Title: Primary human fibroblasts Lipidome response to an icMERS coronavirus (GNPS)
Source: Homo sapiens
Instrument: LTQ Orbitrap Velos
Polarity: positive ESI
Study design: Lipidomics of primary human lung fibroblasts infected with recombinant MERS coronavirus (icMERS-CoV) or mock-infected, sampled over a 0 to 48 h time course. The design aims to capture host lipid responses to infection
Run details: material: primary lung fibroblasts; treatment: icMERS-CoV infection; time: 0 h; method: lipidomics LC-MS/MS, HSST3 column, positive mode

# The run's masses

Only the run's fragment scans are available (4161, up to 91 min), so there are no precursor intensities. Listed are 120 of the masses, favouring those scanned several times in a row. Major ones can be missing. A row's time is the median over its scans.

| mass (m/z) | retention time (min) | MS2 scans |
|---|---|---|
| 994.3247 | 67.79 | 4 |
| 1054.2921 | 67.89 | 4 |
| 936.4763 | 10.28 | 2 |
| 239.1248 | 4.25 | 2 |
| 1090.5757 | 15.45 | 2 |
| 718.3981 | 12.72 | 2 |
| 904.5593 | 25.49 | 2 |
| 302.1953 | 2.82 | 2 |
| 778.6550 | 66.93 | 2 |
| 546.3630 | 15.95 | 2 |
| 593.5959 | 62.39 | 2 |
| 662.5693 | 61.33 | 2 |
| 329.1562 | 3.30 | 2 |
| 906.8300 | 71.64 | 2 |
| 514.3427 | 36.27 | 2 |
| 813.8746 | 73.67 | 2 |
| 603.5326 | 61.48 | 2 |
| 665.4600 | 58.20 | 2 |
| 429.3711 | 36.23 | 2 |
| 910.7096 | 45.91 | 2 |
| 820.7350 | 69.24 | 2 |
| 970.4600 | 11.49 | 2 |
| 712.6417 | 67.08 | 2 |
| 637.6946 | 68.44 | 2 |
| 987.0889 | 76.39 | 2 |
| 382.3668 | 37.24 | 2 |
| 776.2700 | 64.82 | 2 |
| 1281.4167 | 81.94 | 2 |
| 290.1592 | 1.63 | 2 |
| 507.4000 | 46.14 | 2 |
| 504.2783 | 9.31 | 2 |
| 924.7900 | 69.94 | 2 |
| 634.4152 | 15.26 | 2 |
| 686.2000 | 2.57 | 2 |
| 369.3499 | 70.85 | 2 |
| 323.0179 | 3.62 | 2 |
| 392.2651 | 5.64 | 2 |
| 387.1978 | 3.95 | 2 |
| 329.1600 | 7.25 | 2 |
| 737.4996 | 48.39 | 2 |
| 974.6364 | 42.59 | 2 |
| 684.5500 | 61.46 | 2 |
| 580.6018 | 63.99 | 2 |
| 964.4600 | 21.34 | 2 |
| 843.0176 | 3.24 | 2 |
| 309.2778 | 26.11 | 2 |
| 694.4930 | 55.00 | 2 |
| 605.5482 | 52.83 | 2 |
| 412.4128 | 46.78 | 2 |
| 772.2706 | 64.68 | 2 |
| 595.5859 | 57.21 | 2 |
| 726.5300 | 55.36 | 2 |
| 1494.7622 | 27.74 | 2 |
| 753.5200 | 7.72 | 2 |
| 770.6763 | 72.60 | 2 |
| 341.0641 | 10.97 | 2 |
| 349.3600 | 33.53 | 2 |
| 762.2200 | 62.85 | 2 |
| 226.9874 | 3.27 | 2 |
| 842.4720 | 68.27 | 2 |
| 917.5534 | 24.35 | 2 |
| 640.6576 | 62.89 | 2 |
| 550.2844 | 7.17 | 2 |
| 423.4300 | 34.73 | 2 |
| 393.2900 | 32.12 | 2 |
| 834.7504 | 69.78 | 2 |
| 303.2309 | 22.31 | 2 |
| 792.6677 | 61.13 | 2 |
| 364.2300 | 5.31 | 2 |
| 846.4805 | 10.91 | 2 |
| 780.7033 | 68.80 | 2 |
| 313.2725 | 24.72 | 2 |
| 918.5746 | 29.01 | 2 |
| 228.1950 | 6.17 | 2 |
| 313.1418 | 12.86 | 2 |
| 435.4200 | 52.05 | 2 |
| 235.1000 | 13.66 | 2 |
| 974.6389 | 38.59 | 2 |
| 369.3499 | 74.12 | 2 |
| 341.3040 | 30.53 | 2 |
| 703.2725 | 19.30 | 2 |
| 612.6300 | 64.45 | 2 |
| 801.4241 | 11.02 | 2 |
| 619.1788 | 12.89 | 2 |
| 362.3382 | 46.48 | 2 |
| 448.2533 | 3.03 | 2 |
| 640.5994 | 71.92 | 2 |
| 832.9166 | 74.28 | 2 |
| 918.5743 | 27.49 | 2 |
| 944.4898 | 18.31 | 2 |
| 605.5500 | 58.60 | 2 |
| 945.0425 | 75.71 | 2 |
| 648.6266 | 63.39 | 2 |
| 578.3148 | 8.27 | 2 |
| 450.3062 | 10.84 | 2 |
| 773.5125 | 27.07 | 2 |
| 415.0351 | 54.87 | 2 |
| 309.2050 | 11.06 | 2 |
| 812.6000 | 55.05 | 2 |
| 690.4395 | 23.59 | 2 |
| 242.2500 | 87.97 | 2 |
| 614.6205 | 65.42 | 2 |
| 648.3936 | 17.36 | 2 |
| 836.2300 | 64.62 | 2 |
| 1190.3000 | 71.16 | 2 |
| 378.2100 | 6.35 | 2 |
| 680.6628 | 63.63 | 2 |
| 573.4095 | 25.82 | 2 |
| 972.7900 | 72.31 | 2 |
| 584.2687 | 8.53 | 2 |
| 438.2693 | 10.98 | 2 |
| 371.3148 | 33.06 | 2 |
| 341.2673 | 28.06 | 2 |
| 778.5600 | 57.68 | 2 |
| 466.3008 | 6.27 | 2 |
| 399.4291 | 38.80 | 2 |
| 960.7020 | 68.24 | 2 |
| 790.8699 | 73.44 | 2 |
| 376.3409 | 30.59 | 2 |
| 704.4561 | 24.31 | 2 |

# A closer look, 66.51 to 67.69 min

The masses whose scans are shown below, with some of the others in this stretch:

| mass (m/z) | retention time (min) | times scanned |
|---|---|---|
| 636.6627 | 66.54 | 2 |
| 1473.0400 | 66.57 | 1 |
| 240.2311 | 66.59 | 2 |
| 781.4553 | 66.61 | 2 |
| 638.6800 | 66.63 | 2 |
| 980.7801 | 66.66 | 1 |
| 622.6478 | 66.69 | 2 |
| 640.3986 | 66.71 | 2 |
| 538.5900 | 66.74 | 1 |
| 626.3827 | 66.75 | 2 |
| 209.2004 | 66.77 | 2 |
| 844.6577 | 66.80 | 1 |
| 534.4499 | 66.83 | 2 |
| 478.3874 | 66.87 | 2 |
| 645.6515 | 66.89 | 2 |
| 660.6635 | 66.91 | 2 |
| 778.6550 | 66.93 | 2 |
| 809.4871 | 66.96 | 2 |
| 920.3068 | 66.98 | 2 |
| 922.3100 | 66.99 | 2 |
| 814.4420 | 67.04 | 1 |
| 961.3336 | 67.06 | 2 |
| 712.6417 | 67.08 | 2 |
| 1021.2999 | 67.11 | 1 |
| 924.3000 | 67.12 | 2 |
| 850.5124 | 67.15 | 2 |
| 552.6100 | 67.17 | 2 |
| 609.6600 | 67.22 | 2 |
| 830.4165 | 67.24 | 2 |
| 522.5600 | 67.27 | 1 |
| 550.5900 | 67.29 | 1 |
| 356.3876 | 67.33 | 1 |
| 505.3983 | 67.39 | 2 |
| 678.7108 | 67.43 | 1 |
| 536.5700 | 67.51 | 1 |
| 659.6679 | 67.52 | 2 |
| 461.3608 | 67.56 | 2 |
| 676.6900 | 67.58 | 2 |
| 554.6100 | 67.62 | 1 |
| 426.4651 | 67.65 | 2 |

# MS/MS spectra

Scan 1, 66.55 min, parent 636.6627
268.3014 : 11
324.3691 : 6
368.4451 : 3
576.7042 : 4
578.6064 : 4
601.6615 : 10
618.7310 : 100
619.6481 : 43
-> Ion formula C42H86NO2+; adduct and structure open. This scan alone may not settle the call.

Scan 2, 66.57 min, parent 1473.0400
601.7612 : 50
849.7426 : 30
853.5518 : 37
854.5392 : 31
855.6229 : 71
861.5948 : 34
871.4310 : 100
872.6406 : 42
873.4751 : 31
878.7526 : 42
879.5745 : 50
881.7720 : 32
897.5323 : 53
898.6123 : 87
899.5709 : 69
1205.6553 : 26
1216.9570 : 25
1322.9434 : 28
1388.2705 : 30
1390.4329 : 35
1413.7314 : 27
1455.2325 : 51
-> Tentative composition C81H152NO17P2+. This ion alone may not settle the call. Much of the strong signal is not assigned to this ion.

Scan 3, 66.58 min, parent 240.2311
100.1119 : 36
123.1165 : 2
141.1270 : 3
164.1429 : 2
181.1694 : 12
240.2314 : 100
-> Tentative composition C15H30NO+.
Assigned peaks: m/z 240.2314 precursor | m/z 141.1270 C9H17O+ | m/z 123.1165 C9H15+ | m/z 100.1119 C6H14N+

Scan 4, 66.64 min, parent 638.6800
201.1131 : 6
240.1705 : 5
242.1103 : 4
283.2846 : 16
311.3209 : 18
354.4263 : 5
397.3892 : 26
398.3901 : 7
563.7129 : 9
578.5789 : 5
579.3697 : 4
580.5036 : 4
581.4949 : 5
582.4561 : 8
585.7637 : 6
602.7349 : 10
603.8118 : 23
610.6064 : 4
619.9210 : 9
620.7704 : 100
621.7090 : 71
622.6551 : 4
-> Tentative composition C42H88NO2+. This scan alone may not settle the call.

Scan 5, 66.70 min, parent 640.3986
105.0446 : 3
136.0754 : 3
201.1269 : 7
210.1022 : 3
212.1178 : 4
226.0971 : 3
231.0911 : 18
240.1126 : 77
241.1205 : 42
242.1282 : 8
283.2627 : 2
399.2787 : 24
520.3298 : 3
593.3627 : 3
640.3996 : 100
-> [M+H]+ of C42H49N5O; a weak lead is CCCCCCCCCCCCc1ccc(Nc2ccc3ccccc3c2N=Nc2cc(C)c(N=Nc3ccccc3)cc2OC)cc1 or something close to it. Likely class: Naphthalenes.
Assigned peaks: m/z 640.3996 precursor | m/z 399.2787 C28H35N2+ | m/z 242.1282 C14H16N3O+ | m/z 241.1205 C14H15N3O+• | m/z 240.1126 C14H14N3O+ | m/z 231.0911 C16H11N2+ | m/z 212.1178 C13H14N3+ | m/z 210.1022 C13H12N3+ | m/z 201.1269 C14H17O+ | m/z 136.0754 C8H10NO+
Candidates for C42H49N5O [M+H]+, with the chance of each: CCCCCCCCCCCCc1ccc(Nc2ccc3ccccc3c2N=Nc2cc(C)c(N=Nc3ccccc3)cc2OC)cc1 (0.28) | not listed (0.72)

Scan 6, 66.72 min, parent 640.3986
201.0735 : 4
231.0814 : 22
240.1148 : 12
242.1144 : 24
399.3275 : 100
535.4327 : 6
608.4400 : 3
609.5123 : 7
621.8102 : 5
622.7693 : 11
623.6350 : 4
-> Ion formula C42H50N5O+; adduct and structure open. This scan alone may not settle the call.

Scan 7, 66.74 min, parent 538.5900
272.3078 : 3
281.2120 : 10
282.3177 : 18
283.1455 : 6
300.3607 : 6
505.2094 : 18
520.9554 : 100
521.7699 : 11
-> Tentative composition C36H76NO+. This scan alone may not settle the call.

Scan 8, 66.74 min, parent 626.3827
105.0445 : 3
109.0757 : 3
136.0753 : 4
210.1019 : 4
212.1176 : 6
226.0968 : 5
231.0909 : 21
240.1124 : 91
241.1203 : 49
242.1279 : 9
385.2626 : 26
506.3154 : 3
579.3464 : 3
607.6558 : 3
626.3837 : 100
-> Tentative composition C41H48N5O+.
Assigned peaks: m/z 626.3837 precursor | m/z 385.2626 C27H33N2+ | m/z 242.1279 C14H16N3O+ | m/z 241.1203 C14H15N3O+• | m/z 240.1124 C14H14N3O+ | m/z 231.0909 C16H11N2+ | m/z 226.0968 C13H12N3O+ | m/z 212.1176 C13H14N3+ | m/z 210.1019 C13H12N3+ | m/z 136.0753 C8H10NO+

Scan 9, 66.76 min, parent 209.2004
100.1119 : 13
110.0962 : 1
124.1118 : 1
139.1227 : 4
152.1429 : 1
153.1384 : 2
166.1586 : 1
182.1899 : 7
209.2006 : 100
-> Ion C13H25N2+, likely [M+H]+ of C13H24N2; structure open.
Assigned peaks: m/z 209.2006 precursor | m/z 182.1899 C12H24N+ | m/z 166.1586 C11H20N+ | m/z 153.1384 C9H17N2+ | m/z 152.1429 C10H18N+ | m/z 139.1227 C8H15N2+ | m/z 124.1118 C8H14N+ | m/z 100.1119 C6H14N+

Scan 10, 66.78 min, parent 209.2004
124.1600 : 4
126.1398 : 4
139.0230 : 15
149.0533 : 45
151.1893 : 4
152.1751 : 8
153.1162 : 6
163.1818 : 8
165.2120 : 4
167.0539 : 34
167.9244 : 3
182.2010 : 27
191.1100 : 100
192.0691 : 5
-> Ion formula C13H25N2+; adduct and structure open. This scan alone may not settle the call. Much of the strong signal is not assigned to this ion.

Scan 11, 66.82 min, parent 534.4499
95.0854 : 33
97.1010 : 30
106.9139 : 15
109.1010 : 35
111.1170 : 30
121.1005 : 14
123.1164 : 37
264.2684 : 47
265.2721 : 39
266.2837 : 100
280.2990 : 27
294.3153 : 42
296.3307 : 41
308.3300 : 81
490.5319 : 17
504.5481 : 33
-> Formula candidates: C33H60NO4+ 0.83. Assuming C33H60NO4+: peaks explained: 308.3300 C21H42N+, 296.3307 C20H42N+, 294.3153 C20H40N+, 280.2990 C19H38N+, 266.2837 C18H36N+, 264.2684 C18H34N+, 123.1164 C9H15+, 121.1005 C9H13+, 111.1170 C8H15+, 109.1010 C8H13+, 97.1010 C7H13+, 95.0854 C7H11+.

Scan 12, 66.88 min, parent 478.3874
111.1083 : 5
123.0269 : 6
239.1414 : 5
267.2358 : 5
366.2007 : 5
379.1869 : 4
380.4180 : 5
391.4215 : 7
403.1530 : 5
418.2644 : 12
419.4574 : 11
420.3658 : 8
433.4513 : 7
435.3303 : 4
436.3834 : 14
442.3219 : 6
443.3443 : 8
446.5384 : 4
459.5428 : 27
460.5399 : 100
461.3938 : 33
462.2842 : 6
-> Ion formula C29H52NO4+; adduct and structure open. This scan alone may not settle the call.

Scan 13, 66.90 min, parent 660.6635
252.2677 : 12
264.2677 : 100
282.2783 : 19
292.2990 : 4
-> Cer 18:1;O2/26:0, C44H87NO3, [M+H-H2O]+; ceramide by its class-specific fragments.
Assigned peaks: m/z 292.2990 C20H38N+ | m/z 282.2783 C18H36NO+ | m/z 264.2677 C18H34N+ | m/z 252.2677 C17H34N+

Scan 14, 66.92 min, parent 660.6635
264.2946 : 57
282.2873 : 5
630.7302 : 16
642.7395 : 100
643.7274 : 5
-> Ion formula C44H86NO2+; adduct and structure open. This scan alone may not settle the call. Much of the strong signal is not assigned to this ion.

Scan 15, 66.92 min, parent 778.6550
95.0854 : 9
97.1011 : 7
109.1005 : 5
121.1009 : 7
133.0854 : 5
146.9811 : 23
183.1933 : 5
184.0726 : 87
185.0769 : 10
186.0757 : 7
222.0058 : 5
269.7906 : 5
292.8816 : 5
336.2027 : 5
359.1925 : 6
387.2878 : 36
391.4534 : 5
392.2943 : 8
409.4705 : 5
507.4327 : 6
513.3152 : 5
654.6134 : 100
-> Low-mass fragments fit 121.1009 C9H13+, 109.1005 C8H13+, 97.1011 C7H13+, 95.0854 C7H11+.

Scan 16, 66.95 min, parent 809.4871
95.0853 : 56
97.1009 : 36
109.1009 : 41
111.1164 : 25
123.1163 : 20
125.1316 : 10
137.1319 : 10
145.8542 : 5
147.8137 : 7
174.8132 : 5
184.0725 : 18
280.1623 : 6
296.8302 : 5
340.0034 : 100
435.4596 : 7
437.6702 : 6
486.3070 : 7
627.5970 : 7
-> Low-mass fragments fit 137.1319 C10H17+, 125.1316 C9H17+, 123.1163 C9H15+, 111.1164 C8H15+, 109.1009 C8H13+, 97.1009 C7H13+, 95.0853 C7H11+.

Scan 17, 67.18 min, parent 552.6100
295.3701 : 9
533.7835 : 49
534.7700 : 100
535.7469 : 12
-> Reads as inorganic or metal-containing ion.

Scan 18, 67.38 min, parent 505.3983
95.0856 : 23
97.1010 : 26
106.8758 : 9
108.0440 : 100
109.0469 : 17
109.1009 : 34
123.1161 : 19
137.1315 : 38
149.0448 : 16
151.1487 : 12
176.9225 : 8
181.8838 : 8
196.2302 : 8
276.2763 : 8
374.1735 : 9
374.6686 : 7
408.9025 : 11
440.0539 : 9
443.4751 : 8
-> Formula candidates: C30H53N2O4+ 0.39. Low-mass fragments fit 137.1315 C10H17+, 123.1161 C9H15+, 109.1009 C8H13+, 97.1010 C7H13+, 95.0856 C7H11+.

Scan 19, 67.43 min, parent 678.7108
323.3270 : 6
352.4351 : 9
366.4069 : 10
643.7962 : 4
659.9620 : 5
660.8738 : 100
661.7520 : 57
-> Reads as inorganic or metal-containing ion. This scan alone may not settle the call.

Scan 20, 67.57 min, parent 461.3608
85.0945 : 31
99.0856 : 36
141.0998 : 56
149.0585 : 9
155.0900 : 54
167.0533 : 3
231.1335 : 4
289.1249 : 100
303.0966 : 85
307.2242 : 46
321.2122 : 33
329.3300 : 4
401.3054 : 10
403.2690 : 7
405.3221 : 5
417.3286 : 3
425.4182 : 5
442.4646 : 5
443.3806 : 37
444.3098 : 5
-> Ion formula C29H49O4+; adduct and structure open. This scan alone may not settle the call. Much of the strong signal is not assigned to this ion.

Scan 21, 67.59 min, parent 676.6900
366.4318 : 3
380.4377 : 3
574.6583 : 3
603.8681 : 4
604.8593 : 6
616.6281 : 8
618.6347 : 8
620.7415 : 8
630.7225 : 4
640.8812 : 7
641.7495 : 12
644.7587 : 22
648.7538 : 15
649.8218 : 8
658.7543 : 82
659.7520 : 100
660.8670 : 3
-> Reads as inorganic or metal-containing ion.

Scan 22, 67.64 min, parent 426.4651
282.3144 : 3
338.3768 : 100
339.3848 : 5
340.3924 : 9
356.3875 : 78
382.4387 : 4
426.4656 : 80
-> Ion formula C28H60NO+; adduct and structure open. Likely class: Organonitrogen compounds.
Assigned peaks: m/z 426.4656 precursor | m/z 356.3875 C23H50NO+ | m/z 340.3924 C23H50N+ | m/z 338.3768 C23H48N+

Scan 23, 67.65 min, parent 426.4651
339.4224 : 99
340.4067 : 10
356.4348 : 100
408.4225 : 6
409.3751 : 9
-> Ion formula C28H60NO+; adduct and structure open. This scan alone may not settle the call.

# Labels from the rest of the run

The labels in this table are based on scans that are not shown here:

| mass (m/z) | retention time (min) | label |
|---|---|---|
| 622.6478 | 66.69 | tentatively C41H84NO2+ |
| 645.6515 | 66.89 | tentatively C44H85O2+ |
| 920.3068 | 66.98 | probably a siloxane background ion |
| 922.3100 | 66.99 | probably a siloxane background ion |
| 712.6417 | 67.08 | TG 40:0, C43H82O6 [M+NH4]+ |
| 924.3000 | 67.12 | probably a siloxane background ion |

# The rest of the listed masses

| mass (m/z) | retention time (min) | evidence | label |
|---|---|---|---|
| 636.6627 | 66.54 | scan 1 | probably C42H86NO2+ |
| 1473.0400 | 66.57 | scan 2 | tentatively C81H152NO17P2+ (the spectrum may be mixed) |
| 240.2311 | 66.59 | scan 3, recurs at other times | tentatively C15H30NO+ (perhaps background, or a peak's tail) |
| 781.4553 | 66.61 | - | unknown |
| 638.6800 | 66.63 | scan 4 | tentatively C42H88NO2+ |
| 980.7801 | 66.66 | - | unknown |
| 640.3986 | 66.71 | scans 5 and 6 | tentatively CCCCCCCCCCCCc1ccc(Nc2ccc3ccccc3c2N=Nc2cc(C)c(N=Nc3ccccc3)cc2OC)cc1 or an isomer, C42H49N5O [M+H]+, usually a lab contaminant |
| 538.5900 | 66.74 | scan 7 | tentatively C36H76NO+ |
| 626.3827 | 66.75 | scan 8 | tentatively C41H48N5O+ |
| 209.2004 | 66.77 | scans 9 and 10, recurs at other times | probably C13H24N2 [M+H]+ (perhaps background, or a peak's tail) |
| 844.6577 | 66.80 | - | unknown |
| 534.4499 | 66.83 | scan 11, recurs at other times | unknown (perhaps background, or a peak's tail) |
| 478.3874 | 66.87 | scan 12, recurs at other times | probably C29H52NO4+ (perhaps background, or a peak's tail) |
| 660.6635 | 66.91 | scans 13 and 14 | Cer 18:1;O2/26:0, C44H87NO3 [M+H-H2O]+ |
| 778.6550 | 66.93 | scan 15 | unknown |
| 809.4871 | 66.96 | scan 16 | unknown |
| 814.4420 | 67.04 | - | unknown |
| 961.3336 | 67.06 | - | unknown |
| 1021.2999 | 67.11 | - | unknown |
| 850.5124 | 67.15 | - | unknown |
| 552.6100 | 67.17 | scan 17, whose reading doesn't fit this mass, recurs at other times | unknown (perhaps background, or a peak's tail) |
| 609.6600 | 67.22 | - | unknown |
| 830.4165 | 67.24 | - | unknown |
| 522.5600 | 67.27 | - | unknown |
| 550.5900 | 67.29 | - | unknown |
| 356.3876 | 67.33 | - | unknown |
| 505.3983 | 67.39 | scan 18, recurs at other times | unknown (perhaps background, or a peak's tail) |
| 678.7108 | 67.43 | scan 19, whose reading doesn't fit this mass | unknown |
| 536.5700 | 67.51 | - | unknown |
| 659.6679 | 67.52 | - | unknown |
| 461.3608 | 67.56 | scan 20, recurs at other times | probably C29H49O4+ (the spectrum may be mixed) (perhaps background, or a peak's tail) |
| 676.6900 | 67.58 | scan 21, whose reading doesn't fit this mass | unknown |
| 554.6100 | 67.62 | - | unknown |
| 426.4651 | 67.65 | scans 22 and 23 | C28H60NO+ |